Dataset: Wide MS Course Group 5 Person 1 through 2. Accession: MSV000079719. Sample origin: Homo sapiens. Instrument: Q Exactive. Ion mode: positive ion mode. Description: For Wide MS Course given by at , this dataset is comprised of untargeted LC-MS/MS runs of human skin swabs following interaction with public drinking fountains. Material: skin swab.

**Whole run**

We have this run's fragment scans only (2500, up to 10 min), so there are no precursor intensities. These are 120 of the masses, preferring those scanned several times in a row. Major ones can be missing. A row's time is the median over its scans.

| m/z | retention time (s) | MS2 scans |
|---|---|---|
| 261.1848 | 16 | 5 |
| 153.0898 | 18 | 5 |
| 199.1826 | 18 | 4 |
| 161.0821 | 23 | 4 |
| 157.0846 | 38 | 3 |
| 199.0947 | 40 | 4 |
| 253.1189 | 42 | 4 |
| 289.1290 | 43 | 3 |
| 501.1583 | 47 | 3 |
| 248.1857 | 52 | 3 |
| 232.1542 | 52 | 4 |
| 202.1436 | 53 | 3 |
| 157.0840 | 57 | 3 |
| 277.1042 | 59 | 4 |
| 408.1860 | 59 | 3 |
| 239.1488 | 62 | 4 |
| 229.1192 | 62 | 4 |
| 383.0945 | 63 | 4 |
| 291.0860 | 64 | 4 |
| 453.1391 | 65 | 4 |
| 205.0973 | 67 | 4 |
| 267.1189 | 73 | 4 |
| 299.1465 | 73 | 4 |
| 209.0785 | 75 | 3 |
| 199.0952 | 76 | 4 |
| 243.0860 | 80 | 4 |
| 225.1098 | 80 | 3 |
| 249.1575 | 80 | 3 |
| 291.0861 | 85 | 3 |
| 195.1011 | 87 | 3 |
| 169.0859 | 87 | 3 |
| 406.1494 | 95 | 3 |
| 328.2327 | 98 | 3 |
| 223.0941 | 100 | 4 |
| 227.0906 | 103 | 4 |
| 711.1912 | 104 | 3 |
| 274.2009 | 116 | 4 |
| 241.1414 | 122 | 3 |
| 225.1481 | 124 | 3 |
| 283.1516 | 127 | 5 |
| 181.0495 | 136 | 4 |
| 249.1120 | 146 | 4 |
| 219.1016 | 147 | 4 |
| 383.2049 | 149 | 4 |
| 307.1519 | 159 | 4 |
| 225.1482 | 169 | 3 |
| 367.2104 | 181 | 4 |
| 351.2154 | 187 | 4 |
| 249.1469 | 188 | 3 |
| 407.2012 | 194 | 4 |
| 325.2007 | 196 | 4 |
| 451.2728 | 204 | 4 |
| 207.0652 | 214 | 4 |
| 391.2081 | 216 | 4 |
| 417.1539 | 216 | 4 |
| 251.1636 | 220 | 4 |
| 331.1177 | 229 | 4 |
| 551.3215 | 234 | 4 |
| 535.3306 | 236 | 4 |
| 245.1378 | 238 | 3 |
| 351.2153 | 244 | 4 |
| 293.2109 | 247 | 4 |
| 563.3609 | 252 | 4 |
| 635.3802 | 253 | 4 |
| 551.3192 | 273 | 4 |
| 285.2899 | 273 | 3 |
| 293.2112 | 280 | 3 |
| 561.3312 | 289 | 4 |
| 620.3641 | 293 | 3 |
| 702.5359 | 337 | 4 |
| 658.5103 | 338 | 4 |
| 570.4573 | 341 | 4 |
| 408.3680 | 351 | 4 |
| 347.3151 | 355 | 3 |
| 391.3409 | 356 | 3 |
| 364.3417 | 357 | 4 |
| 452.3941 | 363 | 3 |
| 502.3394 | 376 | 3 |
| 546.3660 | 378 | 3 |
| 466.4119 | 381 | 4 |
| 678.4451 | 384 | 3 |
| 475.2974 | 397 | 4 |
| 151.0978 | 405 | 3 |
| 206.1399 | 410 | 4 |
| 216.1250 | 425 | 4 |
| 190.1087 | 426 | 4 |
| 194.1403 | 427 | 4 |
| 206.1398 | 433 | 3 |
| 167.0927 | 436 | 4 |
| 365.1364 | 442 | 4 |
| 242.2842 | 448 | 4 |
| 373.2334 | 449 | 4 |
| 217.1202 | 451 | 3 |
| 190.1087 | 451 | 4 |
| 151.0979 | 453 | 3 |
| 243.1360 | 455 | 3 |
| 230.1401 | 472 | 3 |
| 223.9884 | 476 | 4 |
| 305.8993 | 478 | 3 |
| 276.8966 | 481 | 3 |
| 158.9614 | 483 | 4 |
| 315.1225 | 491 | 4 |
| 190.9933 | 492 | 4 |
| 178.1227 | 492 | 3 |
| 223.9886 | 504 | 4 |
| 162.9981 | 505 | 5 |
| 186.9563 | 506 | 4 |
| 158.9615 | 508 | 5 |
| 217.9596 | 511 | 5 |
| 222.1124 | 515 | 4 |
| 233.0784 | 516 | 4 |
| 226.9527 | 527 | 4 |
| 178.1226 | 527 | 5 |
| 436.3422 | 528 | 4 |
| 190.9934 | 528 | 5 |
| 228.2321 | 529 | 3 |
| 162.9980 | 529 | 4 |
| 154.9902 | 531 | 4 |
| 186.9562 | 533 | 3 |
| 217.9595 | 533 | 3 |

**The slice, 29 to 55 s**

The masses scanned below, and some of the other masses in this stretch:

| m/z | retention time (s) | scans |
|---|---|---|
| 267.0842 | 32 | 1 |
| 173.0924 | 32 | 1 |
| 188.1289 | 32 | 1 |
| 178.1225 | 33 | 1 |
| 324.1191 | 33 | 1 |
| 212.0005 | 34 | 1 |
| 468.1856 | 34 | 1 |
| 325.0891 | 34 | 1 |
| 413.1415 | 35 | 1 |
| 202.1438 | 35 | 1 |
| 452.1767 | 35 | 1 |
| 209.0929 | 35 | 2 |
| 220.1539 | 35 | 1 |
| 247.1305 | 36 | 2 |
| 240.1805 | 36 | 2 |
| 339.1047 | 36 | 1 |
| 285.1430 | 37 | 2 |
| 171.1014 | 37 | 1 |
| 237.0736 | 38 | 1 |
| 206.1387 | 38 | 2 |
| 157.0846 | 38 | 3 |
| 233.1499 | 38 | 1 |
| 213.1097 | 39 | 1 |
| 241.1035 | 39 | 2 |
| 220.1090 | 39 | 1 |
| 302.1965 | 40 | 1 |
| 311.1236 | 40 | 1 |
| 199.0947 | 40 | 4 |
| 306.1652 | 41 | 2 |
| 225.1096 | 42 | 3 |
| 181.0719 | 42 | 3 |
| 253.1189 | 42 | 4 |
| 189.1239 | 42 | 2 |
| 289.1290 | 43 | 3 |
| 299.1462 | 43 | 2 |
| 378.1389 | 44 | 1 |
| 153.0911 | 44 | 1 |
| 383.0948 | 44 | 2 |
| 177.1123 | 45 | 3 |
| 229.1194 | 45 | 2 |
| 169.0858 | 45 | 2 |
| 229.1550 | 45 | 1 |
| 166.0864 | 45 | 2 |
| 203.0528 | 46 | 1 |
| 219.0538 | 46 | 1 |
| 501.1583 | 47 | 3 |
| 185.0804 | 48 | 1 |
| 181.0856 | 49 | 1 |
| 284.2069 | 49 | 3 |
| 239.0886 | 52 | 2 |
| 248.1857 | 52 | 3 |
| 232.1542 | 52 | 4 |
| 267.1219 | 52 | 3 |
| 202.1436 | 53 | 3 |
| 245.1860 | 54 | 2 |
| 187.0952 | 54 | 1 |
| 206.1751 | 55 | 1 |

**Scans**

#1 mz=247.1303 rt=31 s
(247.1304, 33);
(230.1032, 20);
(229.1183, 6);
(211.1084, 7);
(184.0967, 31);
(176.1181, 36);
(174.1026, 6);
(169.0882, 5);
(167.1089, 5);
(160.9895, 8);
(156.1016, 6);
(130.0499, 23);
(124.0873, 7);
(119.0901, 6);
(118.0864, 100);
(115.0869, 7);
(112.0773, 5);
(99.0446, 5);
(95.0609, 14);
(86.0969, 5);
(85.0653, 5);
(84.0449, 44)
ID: Neutral losses: NH3 to 230.1032. Low-mass fragments fit 130.0499 C5H8NO3+, 118.0864 C5H12NO2+, 115.0869 C5H11N2O+, 95.0609 C5H7N2+, 84.0449 C4H6NO+.

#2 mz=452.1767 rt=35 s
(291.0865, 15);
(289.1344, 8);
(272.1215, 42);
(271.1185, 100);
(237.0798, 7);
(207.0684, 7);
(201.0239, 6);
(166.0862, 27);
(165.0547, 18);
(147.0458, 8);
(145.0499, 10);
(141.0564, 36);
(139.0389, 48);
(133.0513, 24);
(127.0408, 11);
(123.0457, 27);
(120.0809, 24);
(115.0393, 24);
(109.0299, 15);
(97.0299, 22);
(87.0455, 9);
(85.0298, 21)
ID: Fragments: 271.1185 C13H19O6+, 166.0862 C9H12NO2+, 139.0389 C7H7O3+. Tentative composition C18H30NO12+.

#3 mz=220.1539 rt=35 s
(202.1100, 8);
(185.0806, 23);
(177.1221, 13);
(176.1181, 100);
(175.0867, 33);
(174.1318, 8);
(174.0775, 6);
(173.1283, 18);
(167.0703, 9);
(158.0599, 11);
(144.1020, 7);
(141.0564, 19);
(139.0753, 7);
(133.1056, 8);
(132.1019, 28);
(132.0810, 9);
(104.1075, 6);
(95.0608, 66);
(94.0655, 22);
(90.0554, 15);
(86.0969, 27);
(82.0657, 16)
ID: Tentative composition C10H22NO4+. Another ion of the same compound would help confirm this. Much of the strong signal is not assigned to this ion.

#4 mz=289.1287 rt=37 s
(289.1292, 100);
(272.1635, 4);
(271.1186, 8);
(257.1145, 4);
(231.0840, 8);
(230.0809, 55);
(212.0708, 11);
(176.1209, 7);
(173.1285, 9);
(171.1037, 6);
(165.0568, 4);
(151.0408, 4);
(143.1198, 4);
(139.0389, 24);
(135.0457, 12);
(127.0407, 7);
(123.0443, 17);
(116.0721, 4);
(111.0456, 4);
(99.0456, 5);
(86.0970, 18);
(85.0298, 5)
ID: Fragments: 230.0809 C13H12NO3+, 139.0389 C7H7O3+. Ion C14H17N4O3+, likely [M+H]+ of C14H16N4O3; structure open.

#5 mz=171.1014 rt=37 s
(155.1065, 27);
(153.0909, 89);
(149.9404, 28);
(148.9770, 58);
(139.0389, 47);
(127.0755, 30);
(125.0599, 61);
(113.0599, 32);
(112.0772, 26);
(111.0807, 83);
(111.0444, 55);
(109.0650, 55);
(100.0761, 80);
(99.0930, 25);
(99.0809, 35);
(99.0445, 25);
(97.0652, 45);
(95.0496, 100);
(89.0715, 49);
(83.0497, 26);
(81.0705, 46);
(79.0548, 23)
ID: Neutral losses: H2O to 153.0909, C2H6O to 125.0599, C2H4O2 to 111.0807. Low-mass fragments fit 125.0599 C7H9O2+, 111.0807 C7H11O+, 109.0650 C7H9O+, 100.0761 C5H10NO+, 95.0496 C6H7O+.

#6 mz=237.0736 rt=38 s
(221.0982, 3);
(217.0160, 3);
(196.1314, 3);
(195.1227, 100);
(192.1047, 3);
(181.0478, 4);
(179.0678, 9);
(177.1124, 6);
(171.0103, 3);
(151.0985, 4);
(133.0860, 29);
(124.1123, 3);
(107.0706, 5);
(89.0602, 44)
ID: Tentative composition C10H14NaO5+. Another ion of the same compound would help confirm this. Much of the strong signal is not assigned to this ion.

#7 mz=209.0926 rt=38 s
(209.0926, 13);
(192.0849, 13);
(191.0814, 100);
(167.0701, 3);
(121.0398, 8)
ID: Tentative composition C10H13N2O3+.

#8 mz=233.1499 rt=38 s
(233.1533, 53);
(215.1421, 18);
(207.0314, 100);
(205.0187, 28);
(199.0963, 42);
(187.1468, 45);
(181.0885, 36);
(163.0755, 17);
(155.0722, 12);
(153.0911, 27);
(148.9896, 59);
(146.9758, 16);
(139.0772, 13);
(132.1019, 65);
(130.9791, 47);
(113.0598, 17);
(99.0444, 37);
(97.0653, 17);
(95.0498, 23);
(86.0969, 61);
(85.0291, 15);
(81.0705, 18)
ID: Low-mass fragments fit 132.1019 C6H14NO2+, 99.0444 C5H7O2+, 95.0498 C6H7O+, 86.0969 C5H12N+, 81.0705 C6H9+.

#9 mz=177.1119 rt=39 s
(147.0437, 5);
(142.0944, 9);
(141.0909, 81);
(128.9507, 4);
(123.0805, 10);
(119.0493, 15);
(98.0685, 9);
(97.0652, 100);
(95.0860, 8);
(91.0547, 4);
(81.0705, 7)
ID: Assigned product ions: 141.0909 C8H13O2+, 97.0652 C6H9O+, 95.0860 C7H11+, 81.0705 C6H9+. Ion C8H17O4+, likely [M+H]+ of C8H16O4; structure open.
Ranked candidates for C8H16O4 [M+H]+:
  CC(O)C1(O)CCC(O)OC1C (in silico) 18%
  2,3-Dihydropyrenophorolic acid, CC(O)CCC(O)CCC(=O)O 4%
  something else 78%

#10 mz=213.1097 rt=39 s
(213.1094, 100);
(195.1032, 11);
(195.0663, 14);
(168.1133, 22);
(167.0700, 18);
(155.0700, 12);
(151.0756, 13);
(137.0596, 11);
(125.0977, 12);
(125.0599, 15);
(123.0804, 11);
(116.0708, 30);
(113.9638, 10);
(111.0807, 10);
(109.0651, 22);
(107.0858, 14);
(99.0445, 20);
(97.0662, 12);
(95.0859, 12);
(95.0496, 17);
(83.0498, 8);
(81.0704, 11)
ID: Tentative composition C9H18NaO4+. This spectrum alone may not be enough to confirm it.

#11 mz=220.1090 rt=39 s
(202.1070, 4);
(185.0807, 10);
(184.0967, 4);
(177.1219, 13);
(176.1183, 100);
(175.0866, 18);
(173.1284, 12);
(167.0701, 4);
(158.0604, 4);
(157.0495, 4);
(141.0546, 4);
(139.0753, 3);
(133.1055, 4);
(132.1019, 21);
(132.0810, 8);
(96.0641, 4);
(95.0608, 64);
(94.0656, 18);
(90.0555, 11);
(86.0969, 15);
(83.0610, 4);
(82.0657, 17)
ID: Ion C11H14N3O2+, likely [M+H]+ of C11H13N3O2; structure open.

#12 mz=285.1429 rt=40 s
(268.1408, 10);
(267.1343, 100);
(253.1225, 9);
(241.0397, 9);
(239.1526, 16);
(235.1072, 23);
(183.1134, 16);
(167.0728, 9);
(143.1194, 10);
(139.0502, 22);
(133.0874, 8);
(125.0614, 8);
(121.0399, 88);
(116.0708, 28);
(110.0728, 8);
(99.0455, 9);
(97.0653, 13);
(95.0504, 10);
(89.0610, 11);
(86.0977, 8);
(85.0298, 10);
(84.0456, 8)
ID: Low-mass fragments fit 139.0502 C6H7N2O2+, 116.0708 C5H10NO2+, 97.0653 C6H9O+.

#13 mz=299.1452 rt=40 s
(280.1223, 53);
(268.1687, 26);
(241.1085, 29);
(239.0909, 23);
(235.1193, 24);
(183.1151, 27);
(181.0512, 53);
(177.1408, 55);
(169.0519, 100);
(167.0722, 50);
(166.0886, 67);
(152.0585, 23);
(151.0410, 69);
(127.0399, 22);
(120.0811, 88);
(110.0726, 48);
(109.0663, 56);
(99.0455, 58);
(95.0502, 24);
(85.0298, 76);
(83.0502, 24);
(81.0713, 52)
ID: No annotation.

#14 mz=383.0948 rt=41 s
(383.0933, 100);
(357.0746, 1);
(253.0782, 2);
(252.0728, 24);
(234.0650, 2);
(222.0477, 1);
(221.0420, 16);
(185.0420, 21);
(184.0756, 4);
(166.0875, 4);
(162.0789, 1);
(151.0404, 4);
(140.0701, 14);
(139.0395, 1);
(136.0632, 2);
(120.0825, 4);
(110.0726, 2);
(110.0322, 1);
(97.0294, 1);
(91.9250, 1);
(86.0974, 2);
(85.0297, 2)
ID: Neutral losses: C6H10O5 to 221.0420. Low-mass fragments fit 139.0395 C7H7O3+.

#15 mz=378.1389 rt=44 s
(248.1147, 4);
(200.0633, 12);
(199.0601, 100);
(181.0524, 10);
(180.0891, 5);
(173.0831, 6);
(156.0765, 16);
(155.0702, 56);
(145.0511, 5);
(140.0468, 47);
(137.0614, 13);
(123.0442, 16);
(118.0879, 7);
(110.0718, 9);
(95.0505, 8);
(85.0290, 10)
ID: Peaks explained: 199.0601 C9H11O5+, 155.0702 C8H11O3+, 123.0442 C7H7O2+. [M+NH4]+ of C15H20O10: Glucosyringic acid, COc1cc(C(=O)O)cc(OC)c1OC1OC(CO)C(O)C(O)C1O, or an isomer much like it. Likely class: Tannins.
Ranked candidates for C15H20O10 [M+NH4]+:
  Glucosyringic acid, COc1cc(C(=O)O)cc(OC)c1OC1OC(CO)C(O)C(O)C1O 40%
  Benzoic acid + 1O, 2MeO, O-Hex, COc1cc(C(=O)OC2OC(CO)C(O)C(O)C2O)cc(OC)c1O 12%
  something else 48%

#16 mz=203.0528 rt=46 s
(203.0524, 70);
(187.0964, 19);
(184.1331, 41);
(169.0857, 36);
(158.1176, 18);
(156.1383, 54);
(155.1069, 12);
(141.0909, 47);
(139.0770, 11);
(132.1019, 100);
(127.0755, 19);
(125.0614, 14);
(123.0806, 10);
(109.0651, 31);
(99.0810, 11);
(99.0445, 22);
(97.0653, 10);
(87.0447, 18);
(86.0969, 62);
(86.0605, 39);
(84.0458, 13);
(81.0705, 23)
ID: Low-mass fragments fit 87.0447 C4H7O2+.

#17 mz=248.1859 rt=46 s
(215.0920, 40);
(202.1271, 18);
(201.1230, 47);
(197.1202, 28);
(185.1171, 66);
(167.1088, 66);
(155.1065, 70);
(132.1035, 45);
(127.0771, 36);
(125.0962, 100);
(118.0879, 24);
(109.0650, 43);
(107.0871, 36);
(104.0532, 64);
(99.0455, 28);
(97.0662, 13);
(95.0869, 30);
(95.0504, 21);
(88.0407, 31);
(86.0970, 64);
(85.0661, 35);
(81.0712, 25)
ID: Tentative composition C12H26NO4+. This scan alone may not settle the call.

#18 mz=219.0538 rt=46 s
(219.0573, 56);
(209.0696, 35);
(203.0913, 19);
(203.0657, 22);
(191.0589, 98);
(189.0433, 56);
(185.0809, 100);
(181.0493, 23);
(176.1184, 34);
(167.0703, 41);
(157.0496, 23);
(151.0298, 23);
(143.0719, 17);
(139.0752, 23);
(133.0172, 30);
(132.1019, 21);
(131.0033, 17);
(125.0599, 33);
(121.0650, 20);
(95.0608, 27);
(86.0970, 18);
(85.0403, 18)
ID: Neutral losses: CO to 191.0589, CH2O to 189.0433. Low-mass fragments fit 125.0599 C7H9O2+, 95.0608 C5H7N2+, 86.0970 C5H12N+, 85.0403 C3H5N2O+.

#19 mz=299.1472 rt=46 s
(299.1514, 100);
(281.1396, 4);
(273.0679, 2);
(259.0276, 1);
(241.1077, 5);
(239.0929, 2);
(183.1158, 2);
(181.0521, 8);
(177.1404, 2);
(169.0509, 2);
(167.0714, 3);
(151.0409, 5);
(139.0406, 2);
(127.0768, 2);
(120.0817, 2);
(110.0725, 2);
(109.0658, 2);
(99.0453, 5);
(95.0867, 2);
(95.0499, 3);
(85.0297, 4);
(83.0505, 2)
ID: Low-mass fragments fit 95.0499 C6H7O+.

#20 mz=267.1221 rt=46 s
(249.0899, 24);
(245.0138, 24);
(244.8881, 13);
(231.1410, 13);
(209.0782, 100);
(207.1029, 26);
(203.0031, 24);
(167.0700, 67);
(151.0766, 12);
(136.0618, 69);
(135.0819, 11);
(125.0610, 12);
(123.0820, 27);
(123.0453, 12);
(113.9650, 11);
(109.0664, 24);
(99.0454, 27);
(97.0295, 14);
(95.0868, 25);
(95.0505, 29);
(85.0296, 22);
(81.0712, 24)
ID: Unassigned.

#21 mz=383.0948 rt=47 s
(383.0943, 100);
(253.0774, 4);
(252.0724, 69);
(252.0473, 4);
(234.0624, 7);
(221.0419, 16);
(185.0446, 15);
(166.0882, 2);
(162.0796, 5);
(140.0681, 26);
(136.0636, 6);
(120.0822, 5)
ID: Appears at about the same time as scan 15, and together they fit one molecule, C15H20O10, as [M+NH4]+ there and [M+Na]+ here. The ion is then C15H20NaO10+.

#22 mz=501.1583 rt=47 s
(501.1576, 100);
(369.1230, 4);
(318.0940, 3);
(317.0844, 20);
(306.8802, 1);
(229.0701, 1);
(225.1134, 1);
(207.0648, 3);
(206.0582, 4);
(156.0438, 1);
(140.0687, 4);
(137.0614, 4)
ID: [M+Na]+ of C20H30O13; a weak lead is COc1cc(OC)c(OC2OC(COC3OCC(O)(CO)C3O)C(O)C(O)C2O)c(OC)c1 or something close to it. Likely class: Organooxygen compounds.

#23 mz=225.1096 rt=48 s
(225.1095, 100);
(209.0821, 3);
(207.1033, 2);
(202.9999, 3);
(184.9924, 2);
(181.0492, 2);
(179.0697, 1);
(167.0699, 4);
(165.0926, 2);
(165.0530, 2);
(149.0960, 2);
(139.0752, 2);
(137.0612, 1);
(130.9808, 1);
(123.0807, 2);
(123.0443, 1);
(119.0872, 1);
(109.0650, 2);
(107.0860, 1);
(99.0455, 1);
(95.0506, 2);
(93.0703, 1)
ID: Assigned ions: 165.0530 C7H10NaO3+, 139.0752 C8H11O2+, 109.0650 C7H9O+. Ion C10H18NaO4+, likely [M+Na]+ of C10H18O4; structure open.

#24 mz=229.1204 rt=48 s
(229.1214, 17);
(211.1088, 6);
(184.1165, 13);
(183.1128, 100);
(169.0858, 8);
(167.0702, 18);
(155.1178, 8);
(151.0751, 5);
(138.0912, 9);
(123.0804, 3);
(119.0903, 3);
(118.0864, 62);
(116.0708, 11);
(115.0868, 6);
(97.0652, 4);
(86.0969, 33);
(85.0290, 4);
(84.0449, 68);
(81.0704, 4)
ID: Low-mass fragments fit 118.0864 C5H12NO2+, 116.0708 C5H10NO2+, 115.0868 C5H11N2O+, 86.0969 C5H12N+, 84.0449 C4H6NO+.

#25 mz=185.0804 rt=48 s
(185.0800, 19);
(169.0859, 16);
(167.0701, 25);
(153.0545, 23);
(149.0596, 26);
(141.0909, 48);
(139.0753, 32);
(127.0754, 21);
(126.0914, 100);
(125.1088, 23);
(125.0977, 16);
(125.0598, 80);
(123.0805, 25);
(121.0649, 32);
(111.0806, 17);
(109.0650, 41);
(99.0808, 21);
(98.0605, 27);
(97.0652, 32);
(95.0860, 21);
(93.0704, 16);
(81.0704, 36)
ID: Fragments: 141.0909 C8H13O2+, 125.0598 C7H9O2+, 109.0650 C7H9O+, 81.0704 C6H9+. Ion C9H13O4+, likely [M+H]+ of C9H12O4; structure open.
Ranked candidates for C9H12O4 [M+H]+:
  Vanylglycol, COc1cc(C(O)CO)ccc1O 15%
  something else 85%

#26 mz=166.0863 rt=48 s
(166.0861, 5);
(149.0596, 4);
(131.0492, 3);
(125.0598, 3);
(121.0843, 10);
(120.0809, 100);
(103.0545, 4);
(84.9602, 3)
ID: Peaks explained: 120.0809 C8H10N+, 103.0545 C8H7+. Ion formula C9H12NO2+; adduct and structure open. Likely class: Carboxylic acids and derivatives.

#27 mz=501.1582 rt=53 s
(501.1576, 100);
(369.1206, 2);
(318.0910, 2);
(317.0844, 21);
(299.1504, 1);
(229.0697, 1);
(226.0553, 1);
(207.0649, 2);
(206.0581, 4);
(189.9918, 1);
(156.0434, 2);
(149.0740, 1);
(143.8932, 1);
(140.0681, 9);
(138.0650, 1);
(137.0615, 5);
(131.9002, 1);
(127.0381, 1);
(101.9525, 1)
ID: Tentative composition C20H30NaO13+. This spectrum alone may not be enough to confirm it.

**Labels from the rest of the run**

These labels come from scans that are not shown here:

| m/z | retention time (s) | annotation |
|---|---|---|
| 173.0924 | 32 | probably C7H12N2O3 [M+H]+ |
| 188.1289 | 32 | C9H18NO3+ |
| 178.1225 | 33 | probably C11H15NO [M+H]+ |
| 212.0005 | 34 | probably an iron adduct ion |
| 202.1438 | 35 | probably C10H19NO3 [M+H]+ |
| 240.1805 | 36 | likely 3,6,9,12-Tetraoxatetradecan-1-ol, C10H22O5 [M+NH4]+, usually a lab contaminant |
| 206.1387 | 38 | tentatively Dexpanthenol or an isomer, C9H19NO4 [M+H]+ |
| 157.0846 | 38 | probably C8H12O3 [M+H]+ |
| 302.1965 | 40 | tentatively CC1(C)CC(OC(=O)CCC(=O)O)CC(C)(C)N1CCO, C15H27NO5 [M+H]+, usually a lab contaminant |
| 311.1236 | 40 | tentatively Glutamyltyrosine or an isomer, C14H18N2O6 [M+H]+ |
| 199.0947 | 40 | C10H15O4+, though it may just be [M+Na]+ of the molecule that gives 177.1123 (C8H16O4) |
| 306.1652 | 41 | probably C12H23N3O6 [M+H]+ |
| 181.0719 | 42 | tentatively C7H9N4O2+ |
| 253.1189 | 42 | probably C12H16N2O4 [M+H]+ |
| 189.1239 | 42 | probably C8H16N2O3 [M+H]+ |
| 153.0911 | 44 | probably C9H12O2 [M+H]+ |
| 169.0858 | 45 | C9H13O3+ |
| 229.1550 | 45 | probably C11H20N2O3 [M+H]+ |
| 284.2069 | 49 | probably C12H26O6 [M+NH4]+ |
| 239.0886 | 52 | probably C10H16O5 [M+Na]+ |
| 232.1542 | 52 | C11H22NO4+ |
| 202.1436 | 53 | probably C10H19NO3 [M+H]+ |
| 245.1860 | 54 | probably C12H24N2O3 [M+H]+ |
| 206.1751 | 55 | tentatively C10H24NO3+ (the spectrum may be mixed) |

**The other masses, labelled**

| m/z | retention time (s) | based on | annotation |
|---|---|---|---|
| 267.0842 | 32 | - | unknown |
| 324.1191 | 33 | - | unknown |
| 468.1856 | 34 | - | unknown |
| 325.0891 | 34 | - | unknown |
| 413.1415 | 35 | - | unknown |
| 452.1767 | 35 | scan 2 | tentatively C18H30NO12+ |
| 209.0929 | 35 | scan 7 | tentatively C10H13N2O3+ |
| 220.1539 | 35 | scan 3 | tentatively C10H22NO4+ (the spectrum may be mixed) |
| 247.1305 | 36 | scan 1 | unknown |
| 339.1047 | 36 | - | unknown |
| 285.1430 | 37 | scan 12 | unknown |
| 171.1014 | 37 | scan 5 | unknown |
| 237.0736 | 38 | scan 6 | tentatively C10H14NaO5+ (the spectrum may be mixed) |
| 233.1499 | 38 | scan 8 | unknown |
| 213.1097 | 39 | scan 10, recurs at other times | tentatively C9H18NaO4+ (perhaps background, or a peak's tail) |
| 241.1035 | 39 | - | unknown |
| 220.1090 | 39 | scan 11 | probably C11H13N3O2 [M+H]+ |
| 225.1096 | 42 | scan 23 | probably C10H18O4 [M+Na]+ |
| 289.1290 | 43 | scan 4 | probably C14H16N4O3 [M+H]+ |
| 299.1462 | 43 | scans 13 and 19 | unknown |
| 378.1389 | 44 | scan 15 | Glucosyringic acid or an isomer, C15H20O10 [M+NH4]+ |
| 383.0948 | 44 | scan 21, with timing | probably [M+Na]+ of the molecule that gives 378.1389 (Glucosyringic acid or an isomer) |
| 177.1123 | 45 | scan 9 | probably C8H16O4 [M+H]+ |
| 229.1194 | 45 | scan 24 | unknown |
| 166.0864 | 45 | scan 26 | C9H12NO2+ |
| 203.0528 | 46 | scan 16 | unknown |
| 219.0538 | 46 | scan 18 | unknown |
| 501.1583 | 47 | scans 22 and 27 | tentatively COc1cc(OC)c(OC2OC(COC3OCC(O)(CO)C3O)C(O)C(O)C2O)c(OC)c1 or an isomer, C20H30O13 [M+Na]+ |
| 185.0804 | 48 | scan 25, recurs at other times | probably C9H12O4 [M+H]+ (perhaps background, or a peak's tail) |
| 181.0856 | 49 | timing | probably [M+H-2H2O]+ of the molecule that gives 239.0886 (C10H16O5) |
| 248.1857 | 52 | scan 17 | tentatively C12H26NO4+ |
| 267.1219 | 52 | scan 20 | unknown |
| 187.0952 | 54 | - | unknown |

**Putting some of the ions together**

- At 44 s, 2 masses probably come from one molecule, Glucosyringic acid or an isomer (C15H20O10): 378.1389 [M+NH4]+ and 383.0948 [M+Na]+.
- At 52 s, 2 masses probably come from one molecule, C10H16O5: 239.0886 [M+Na]+ and 181.0856 [M+H-2H2O]+.